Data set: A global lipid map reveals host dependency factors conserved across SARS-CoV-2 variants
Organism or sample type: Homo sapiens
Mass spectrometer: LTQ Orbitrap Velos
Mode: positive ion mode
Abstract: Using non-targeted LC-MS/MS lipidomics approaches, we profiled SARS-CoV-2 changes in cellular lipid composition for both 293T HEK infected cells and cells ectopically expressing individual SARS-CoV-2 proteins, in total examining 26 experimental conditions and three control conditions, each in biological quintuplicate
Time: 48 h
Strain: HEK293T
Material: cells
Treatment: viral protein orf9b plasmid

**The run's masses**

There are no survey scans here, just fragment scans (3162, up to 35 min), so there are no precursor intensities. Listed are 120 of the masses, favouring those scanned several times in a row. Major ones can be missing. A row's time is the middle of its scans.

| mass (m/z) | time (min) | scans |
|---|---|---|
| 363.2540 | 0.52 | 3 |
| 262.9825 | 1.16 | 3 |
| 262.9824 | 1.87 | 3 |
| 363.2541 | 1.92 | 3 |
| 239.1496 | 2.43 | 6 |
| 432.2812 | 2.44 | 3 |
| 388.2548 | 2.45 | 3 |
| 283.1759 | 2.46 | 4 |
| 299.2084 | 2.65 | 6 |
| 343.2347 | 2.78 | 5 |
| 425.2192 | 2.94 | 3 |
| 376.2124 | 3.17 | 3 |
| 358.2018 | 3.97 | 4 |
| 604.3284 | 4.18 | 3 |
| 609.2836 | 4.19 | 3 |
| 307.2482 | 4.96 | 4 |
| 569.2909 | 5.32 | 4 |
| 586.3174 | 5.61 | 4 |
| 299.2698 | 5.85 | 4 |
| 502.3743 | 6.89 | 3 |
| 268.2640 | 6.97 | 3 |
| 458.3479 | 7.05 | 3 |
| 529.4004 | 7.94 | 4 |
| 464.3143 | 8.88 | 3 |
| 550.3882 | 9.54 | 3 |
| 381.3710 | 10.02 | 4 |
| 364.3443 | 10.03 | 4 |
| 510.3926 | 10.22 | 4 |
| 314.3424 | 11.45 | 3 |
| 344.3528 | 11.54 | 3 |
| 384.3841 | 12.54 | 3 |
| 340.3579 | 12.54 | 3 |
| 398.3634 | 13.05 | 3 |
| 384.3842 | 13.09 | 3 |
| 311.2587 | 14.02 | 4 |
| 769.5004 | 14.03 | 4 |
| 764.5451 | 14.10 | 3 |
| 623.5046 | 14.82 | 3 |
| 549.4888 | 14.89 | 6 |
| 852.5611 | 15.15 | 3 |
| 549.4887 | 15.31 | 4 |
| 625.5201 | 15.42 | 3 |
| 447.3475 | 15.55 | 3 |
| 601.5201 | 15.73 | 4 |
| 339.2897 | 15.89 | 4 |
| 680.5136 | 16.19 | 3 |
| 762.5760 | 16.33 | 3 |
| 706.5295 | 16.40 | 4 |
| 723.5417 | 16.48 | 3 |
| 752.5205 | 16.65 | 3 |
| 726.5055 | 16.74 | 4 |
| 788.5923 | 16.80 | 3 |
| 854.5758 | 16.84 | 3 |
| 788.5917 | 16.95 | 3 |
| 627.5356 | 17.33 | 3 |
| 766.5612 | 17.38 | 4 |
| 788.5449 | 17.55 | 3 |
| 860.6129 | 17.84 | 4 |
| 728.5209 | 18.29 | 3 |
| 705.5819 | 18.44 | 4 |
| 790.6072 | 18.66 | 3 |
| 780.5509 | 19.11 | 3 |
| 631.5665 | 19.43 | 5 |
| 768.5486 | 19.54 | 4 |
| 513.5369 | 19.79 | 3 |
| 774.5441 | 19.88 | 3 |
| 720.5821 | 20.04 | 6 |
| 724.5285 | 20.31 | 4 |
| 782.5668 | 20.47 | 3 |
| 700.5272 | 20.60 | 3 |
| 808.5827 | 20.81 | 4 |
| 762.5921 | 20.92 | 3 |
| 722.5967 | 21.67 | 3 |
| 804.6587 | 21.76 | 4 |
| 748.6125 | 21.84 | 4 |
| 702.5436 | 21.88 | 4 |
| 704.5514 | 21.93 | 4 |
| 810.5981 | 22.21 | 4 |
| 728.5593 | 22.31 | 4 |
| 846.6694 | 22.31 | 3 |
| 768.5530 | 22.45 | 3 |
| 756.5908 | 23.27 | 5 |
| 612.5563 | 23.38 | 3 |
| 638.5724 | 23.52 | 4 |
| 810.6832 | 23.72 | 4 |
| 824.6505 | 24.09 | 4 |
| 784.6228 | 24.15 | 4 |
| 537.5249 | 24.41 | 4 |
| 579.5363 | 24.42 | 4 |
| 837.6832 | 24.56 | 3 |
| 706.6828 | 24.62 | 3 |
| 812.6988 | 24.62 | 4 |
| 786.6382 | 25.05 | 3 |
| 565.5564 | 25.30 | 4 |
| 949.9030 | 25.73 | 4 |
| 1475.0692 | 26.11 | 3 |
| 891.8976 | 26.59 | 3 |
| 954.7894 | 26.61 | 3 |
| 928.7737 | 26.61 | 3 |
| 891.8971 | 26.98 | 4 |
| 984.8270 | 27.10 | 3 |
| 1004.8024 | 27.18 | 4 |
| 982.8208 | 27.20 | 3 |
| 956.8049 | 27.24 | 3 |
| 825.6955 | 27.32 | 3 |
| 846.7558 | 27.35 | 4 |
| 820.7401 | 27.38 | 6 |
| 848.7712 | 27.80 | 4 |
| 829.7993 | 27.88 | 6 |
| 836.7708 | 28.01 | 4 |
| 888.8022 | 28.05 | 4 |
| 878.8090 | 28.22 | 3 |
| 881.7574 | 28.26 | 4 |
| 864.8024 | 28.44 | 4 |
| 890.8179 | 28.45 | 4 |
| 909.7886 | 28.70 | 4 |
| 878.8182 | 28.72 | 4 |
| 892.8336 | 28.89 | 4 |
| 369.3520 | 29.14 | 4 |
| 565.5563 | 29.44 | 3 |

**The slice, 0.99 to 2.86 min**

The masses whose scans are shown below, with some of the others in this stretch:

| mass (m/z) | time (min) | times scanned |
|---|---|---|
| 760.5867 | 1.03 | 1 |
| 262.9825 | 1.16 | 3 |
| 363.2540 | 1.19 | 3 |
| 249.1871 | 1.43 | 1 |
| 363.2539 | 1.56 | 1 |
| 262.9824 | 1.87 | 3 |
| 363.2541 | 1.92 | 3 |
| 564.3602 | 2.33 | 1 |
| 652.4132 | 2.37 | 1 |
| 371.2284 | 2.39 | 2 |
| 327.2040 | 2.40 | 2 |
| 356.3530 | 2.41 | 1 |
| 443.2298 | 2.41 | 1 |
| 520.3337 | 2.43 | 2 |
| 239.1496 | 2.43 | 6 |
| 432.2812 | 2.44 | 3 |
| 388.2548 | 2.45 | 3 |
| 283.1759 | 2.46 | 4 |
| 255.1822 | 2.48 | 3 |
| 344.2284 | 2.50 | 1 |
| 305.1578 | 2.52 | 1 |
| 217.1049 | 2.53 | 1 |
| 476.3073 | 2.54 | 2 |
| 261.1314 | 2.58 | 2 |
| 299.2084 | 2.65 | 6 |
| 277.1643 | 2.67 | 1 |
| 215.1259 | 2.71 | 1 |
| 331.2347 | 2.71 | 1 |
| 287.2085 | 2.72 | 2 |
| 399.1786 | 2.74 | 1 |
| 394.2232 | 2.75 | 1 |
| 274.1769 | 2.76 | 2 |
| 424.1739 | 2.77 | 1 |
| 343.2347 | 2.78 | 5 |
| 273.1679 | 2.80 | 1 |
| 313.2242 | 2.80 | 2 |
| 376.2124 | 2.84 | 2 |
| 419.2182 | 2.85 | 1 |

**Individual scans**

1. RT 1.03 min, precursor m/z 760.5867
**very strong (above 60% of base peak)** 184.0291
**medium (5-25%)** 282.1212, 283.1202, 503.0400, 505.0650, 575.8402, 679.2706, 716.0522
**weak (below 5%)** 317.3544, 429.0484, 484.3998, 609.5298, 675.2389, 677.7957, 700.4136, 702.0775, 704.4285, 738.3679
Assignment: Ion formula probably C42H83NO8P+. Confidence 0.88. Likely class: Glycerophospholipids.
Fragment ions: m/z 184.0291 C8H9O3P+•

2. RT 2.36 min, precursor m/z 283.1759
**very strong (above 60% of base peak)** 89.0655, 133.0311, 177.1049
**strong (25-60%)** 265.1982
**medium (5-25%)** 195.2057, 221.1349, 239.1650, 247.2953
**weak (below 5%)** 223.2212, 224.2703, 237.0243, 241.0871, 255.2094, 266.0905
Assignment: The ion is C12H27O7+. This scan alone may not settle the call. Some main peaks are unassigned, so the spectrum may be mixed.

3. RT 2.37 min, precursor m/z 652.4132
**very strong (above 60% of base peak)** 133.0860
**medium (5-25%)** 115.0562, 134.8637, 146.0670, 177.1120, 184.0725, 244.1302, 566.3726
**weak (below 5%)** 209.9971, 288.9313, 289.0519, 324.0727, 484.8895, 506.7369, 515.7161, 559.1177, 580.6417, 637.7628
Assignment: [M+NH4]+ of C28H58O15, probably HO-PEG14-OH, OCCOCCOCCOCCOCCOCCOCCOCCOCCOCCOCCOCCOCCOCCO. Confidence 0.77.
Ranked candidates for C28H58O15 [M+NH4]+: HO-PEG14-OH, OCCOCCOCCOCCOCCOCCOCCOCCOCCOCCOCCOCCOCCOCCO: 77%; none of these: 23%
Fragment ions: m/z 177.1120 C8H17O4+ (*CCOCCOCCOCCO); m/z 133.0860 C6H13O3+ (*CCOCCOCCO)

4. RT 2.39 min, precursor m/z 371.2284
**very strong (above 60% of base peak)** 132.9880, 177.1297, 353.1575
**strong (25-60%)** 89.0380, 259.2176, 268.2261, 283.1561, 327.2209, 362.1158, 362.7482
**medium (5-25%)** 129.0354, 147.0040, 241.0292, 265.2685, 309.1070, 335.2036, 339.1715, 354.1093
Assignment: Ion formula probably C16H35O9+. This scan alone may not settle the call. Some main peaks are unassigned, so the spectrum may be mixed.

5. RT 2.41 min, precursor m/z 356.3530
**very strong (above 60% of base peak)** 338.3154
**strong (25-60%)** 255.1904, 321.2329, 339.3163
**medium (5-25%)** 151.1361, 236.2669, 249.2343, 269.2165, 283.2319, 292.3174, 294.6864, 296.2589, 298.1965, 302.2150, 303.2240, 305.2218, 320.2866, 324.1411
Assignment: Ion formula probably C22H46NO2+. Some main peaks are unassigned, so the spectrum may be mixed.

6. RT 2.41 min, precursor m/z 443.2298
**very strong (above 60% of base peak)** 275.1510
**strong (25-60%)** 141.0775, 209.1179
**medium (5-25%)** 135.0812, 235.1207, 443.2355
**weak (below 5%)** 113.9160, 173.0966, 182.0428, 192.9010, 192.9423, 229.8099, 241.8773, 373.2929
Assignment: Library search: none. Formula candidates: C23H31N4O5+, score 0.25. By mass alone: 141.0775 C5H9N4O+, 135.0812 C9H11O+.

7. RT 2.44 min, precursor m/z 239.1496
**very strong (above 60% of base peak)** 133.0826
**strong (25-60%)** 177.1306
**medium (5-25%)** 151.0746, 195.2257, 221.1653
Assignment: The ion is C10H23O6+. This scan alone may not settle the call. Some main peaks are unassigned, so the spectrum may be mixed.

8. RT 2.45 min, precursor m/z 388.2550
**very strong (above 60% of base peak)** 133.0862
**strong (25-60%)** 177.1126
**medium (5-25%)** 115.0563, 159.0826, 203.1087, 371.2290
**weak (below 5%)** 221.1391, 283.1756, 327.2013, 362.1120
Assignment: [M+NH4]+ of C16H34O9, probably Octaethylene glycol, OCCOCCOCCOCCOCCOCCOCCOCCO. Confidence 0.88. Likely class: Organooxygen compounds.
Ranked candidates for C16H34O9 [M+NH4]+: Octaethylene glycol, OCCOCCOCCOCCOCCOCCOCCOCCO: 88%; none of these: 12%
Fragment ions: m/z 371.2290 C16H35O9+ (loss of NH3); m/z 177.1126 C8H17O4+ (*CCOCCOCCOCCO); m/z 133.0862 C6H13O3+ (*CCOCCOCCO)

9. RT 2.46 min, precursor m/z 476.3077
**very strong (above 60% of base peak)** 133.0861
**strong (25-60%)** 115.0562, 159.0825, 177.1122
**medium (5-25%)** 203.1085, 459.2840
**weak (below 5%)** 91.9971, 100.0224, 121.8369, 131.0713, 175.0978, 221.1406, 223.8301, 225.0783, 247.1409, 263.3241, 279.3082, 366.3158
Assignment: Tentatively decaethylene glycol, OCCOCCOCCOCCOCCOCCOCCOCCOCCOCCO (C20H42O11, [M+NH4]+). This scan alone may not settle the call. Confidence 0.69.
Ranked candidates for C20H42O11 [M+NH4]+: decaethylene glycol, OCCOCCOCCOCCOCCOCCOCCOCCOCCOCCO: 69%; none of these: 31%
Fragment ions: m/z 177.1122 C8H17O4+; m/z 133.0861 C6H13O3+; m/z 131.0713 C6H11O3+

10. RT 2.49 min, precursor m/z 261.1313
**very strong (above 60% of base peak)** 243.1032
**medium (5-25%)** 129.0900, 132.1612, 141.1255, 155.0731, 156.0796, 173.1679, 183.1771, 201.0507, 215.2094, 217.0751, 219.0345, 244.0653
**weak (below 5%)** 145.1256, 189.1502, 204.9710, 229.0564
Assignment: Ion formula probably C10H22NaO6+. This ion alone may not settle the call. Some main peaks are unassigned, so the spectrum may be mixed.

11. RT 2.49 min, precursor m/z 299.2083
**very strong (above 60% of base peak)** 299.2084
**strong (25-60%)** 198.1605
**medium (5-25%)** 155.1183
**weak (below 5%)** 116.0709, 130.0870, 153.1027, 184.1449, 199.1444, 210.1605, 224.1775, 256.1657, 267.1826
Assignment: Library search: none. Formula candidates: C14H27N4O3+, score 0.77. If right, neutral C14H26N4O3, [M+H]+. If C14H27N4O3+: fragment formulas: 267.1826 C13H23N4O2+, 256.1657 C12H22N3O3+, 210.1605 C11H20N3O+, 198.1605 C10H20N3O+, 184.1449 C9H18N3O+, 155.1183 C8H15N2O+, 153.1027 C8H13N2O+, 116.0709 C5H10NO2+.

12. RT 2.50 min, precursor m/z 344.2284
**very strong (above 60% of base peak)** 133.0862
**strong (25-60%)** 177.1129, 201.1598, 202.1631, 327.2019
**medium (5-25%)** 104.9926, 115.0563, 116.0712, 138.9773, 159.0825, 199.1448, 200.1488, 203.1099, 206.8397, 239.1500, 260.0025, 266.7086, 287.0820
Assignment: Ion formula probably C14H34NO8+. This scan alone may not settle the call. Confidence 0.89.
Fragment ions: m/z 327.2019 C14H31O8+ (loss of NH3); m/z 239.1500 C10H23O6+ (loss of C4H11NO2); m/z 177.1129 C8H17O4+; m/z 133.0862 C6H13O3+

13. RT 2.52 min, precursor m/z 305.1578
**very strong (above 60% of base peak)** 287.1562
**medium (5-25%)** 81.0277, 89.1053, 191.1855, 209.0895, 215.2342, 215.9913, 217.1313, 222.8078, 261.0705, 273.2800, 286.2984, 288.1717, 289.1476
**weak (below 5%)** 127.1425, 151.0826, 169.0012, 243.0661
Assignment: The ion is C12H26NaO7+. This ion alone may not settle the call. Some main peaks are unassigned, so the spectrum may be mixed.

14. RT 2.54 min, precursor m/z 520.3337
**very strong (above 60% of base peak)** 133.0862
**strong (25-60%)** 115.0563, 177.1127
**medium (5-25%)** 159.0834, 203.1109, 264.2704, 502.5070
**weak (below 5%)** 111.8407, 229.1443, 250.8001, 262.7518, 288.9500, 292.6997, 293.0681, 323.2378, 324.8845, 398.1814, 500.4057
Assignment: [M+NH4]+ of C22H46O12, probably undecaethylene glycol, OCCOCCOCCOCCOCCOCCOCCOCCOCCOCCOCCO. This scan alone may not settle the call. Confidence 0.72.
Ranked candidates for C22H46O12 [M+NH4]+: undecaethylene glycol, OCCOCCOCCOCCOCCOCCOCCOCCOCCOCCOCCO: 72%; CCOC(O)COCCOCCOCCOCCOCCOCCOCCOCCOCCO: 6%; none of these: 22%
Fragment ions: m/z 229.1443 C12H21O4+; m/z 177.1127 C8H17O4+ (*CCOCCOCCOCCO); m/z 133.0862 C6H13O3+ (*CCOCCOCCO)

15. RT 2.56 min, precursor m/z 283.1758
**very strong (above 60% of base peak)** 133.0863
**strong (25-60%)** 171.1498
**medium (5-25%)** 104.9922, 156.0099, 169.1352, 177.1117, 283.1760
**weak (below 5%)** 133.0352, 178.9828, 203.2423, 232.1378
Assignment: [M+H]+ of C12H26O7, probably Hexaethylene glycol, OCCOCCOCCOCCOCCOCCO. Confidence 0.85. Likely class: Organooxygen compounds.
Ranked candidates for C12H26O7 [M+H]+: Hexaethylene glycol, OCCOCCOCCOCCOCCOCCO: 85%; none of these: 15%
Fragment ions: m/z 283.1760 C12H27O7+ precursor; m/z 177.1117 C8H17O4+ (*CCOCCOCCOCCO); m/z 133.0863 C6H13O3+ (*CCOCCOCCO)

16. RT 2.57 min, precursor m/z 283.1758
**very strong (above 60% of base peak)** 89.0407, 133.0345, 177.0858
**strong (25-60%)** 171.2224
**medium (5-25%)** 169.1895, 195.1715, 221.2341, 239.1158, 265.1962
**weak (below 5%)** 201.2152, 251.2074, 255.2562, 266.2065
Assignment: Ion formula probably C12H27O7+. This scan alone may not settle the call. Some main peaks are unassigned, so the spectrum may be mixed.

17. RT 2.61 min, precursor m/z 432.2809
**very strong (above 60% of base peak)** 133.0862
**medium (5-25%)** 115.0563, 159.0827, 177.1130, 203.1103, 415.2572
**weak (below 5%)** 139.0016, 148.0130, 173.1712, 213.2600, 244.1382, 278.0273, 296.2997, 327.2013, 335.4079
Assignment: [M+NH4]+ of C18H38O10, probably Nonaethylene glycol, OCCOCCOCCOCCOCCOCCOCCOCCOCCO. Confidence 0.85. Likely class: Organooxygen compounds. This scan alone may not settle the call.
Ranked candidates for C18H38O10 [M+NH4]+: Nonaethylene glycol, OCCOCCOCCOCCOCCOCCOCCOCCOCCO: 85%; none of these: 15%
Fragment ions: m/z 177.1130 C8H17O4+ (*CCOCCOCCOCCO); m/z 133.0862 C6H13O3+ (*CCOCCOCCO)

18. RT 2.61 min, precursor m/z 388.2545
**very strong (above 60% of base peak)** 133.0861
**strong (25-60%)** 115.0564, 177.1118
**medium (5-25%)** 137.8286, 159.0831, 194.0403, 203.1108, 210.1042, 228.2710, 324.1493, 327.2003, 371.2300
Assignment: [M+NH4]+ of C16H34O9, probably Octaethylene glycol, OCCOCCOCCOCCOCCOCCOCCOCCO. Confidence 0.86. Likely class: Organooxygen compounds.
Ranked candidates for C16H34O9 [M+NH4]+: Octaethylene glycol, OCCOCCOCCOCCOCCOCCOCCOCCO: 86%; none of these: 14%
Fragment ions: m/z 177.1118 C8H17O4+ (*CCOCCOCCOCCO); m/z 133.0861 C6H13O3+ (*CCOCCOCCO)

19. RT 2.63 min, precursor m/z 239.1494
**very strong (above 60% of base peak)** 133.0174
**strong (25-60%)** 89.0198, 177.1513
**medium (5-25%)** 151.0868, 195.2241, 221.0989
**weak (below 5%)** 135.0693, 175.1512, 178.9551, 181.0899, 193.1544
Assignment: The ion is C10H23O6+. This scan alone may not settle the call. Some main peaks are unassigned, so the spectrum may be mixed.

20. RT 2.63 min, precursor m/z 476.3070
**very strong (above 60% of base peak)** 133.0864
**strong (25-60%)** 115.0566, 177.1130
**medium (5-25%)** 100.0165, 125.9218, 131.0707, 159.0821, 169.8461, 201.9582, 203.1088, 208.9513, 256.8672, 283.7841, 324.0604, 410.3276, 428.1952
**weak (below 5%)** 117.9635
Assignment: [M+NH4]+ of C20H42O11, probably decaethylene glycol, OCCOCCOCCOCCOCCOCCOCCOCCOCCOCCO. This scan alone may not settle the call. Confidence 0.72.
Ranked candidates for C20H42O11 [M+NH4]+: decaethylene glycol, OCCOCCOCCOCCOCCOCCOCCOCCOCCOCCO: 72%; none of these: 28%
Fragment ions: m/z 177.1130 C8H17O4+ (*CCOCCOCCOCCO); m/z 133.0864 C6H13O3+ (*CCOCCOCCO); m/z 131.0707 C6H11O3+

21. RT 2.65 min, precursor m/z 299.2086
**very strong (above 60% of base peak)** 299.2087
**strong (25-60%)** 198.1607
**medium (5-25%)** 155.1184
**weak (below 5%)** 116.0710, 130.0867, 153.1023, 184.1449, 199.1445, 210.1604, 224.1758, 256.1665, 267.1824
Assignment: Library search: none. Formula candidates: C14H27N4O3+, score 0.18. By mass alone: 155.1184 C8H15N2O+, 153.1023 C8H13N2O+, 116.0710 C5H10NO2+.

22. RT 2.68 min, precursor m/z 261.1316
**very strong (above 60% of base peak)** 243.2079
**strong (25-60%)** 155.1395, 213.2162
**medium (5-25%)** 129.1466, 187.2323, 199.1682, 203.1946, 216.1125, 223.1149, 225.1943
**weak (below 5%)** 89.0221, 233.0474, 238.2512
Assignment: Ion formula probably C10H22NaO6+. This scan alone may not settle the call. Some main peaks are unassigned, so the spectrum may be mixed.

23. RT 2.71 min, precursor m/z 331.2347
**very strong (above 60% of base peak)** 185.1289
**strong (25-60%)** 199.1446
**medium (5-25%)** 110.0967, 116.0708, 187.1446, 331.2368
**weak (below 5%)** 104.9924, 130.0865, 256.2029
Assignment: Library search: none. Formula candidates: C15H31N4O4+, score 0.40. By mass alone: 116.0708 C5H10NO2+, 110.0967 C7H12N+.

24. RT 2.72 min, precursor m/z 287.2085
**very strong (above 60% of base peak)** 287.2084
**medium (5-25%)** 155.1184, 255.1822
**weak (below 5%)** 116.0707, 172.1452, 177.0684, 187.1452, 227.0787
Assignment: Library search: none. Formula candidates: C13H27N4O3+, score 0.31. Losses from the precursor: CH4O to 255.1822. By mass alone: 155.1184 C8H15N2O+, 116.0707 C5H10NO2+.

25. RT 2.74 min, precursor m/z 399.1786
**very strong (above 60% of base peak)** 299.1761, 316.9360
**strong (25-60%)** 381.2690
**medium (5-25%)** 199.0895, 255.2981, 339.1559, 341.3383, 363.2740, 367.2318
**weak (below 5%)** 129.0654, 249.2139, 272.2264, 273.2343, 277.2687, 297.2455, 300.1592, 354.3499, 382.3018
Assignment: Ion formula probably C21H28NaO6+. This scan alone may not settle the call. Some main peaks are unassigned, so the spectrum may be mixed.

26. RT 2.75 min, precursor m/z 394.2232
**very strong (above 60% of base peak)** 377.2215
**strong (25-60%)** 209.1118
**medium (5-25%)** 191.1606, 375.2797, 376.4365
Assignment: The ion is C21H32NO6+. Confidence 0.97. Likely class: Benzene and substituted derivatives. This scan alone may not settle the call.
Fragment ions: m/z 377.2215 C21H31NO5+•

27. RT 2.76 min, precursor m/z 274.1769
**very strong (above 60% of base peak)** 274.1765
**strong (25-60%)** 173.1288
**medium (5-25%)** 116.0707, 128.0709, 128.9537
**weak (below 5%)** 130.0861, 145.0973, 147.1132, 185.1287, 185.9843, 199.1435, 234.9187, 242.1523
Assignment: Ion formula probably C12H24N3O4+. Confidence 0.80.
Fragment ions: m/z 274.1765 C12H24N3O4+ precursor; m/z 185.1287 C9H17N2O2+ (loss of C3H7NO2); m/z 173.1288 C8H17N2O2+ (loss of C4H7NO2); m/z 147.1132 C6H15N2O2+ (loss of C6H9NO2); m/z 130.0861 C6H12NO2+ (loss of C6H12N2O2); m/z 128.0709 C6H10NO2+ (loss of C6H14N2O2); m/z 116.0707 C5H10NO2+ (loss of C7H14N2O2)

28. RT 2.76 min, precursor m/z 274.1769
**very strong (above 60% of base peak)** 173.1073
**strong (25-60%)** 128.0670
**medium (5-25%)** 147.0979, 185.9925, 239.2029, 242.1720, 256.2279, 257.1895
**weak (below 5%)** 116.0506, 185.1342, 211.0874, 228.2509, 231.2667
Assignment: Ion formula probably C12H24N3O4+. This scan alone may not settle the call. Confidence 0.79.
Fragment ions: m/z 173.1073 C11H13N2+

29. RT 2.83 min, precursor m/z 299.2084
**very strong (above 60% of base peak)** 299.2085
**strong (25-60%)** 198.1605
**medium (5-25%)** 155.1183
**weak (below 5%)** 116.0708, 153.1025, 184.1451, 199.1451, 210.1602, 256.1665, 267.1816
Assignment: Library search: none. Formula candidates: C14H27N4O3+, score 0.68. If right, neutral C14H26N4O3, [M+H]+. If C14H27N4O3+: peaks explained: 267.1816 C13H23N4O2+, 256.1665 C12H22N3O3+, 210.1602 C11H20N3O+, 198.1605 C10H20N3O+, 184.1451 C9H18N3O+, 155.1183 C8H15N2O+, 153.1025 C8H13N2O+, 116.0708 C5H10NO2+.

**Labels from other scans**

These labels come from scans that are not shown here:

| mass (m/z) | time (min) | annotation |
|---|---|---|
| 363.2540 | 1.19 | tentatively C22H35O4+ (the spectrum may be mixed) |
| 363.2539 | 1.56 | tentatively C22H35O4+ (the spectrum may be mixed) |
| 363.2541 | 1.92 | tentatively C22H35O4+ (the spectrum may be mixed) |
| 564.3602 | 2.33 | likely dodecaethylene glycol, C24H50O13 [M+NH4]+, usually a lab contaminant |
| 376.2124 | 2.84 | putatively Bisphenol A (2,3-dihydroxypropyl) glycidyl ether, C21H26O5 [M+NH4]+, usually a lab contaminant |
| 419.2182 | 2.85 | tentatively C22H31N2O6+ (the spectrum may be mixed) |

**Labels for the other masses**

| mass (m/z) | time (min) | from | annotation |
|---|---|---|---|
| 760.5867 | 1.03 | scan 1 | tentatively C42H83NO8P+ |
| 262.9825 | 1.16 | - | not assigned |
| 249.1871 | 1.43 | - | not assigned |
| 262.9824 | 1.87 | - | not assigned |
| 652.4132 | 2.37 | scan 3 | likely HO-PEG14-OH, C28H58O15 [M+NH4]+, usually a lab contaminant |
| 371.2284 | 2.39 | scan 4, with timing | probably [M+H]+ of the molecule that gives 388.2548 (likely Octaethylene glycol), usually a lab contaminant |
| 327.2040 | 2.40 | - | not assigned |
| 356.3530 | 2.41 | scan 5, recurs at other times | tentatively C22H46NO2+ (the spectrum may be mixed) (perhaps background, or a peak's tail) |
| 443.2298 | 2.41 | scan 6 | not assigned |
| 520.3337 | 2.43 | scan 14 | likely undecaethylene glycol, C22H46O12 [M+NH4]+, usually a lab contaminant |
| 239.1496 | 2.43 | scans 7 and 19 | probably C10H23O6+ (the spectrum may be mixed) |
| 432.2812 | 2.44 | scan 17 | likely Nonaethylene glycol, C18H38O10 [M+NH4]+, usually a lab contaminant |
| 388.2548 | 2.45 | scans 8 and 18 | likely Octaethylene glycol, C16H34O9 [M+NH4]+, usually a lab contaminant |
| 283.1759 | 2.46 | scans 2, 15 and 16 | likely Hexaethylene glycol, C12H26O7 [M+H]+, usually a lab contaminant |
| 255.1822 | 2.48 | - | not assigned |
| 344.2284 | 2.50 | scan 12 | tentatively C14H34NO8+, in a PEG-type series, so probably a contaminant |
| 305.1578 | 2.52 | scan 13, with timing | probably [M+Na]+ of the molecule that gives 283.1759 (likely Hexaethylene glycol), usually a lab contaminant |
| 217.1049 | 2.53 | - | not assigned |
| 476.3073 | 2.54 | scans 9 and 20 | likely decaethylene glycol, C20H42O11 [M+NH4]+, usually a lab contaminant |
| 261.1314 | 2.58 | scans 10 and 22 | tentatively C10H22NaO6+ (the spectrum may be mixed) |
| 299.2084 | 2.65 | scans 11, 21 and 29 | not assigned |
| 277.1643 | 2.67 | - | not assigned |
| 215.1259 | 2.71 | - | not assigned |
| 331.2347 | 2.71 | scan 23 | not assigned |
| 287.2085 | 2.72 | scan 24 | not assigned |
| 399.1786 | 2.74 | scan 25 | tentatively C21H28NaO6+ (the spectrum may be mixed) |
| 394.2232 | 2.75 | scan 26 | probably C21H32NO6+ |
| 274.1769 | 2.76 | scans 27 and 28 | tentatively C12H24N3O4+ |
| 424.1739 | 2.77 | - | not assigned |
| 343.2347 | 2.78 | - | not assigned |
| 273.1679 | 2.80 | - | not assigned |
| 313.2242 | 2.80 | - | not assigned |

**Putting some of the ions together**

- At 2.45 min, 2 masses probably come from one molecule, likely Octaethylene glycol (C16H34O9), usually a lab contaminant: 388.2548 [M+NH4]+ and 371.2284 [M+H]+.
- At 2.46 min, 2 masses probably come from one molecule, likely Hexaethylene glycol (C12H26O7), usually a lab contaminant: 283.1759 [M+H]+ and 305.1578 [M+Na]+.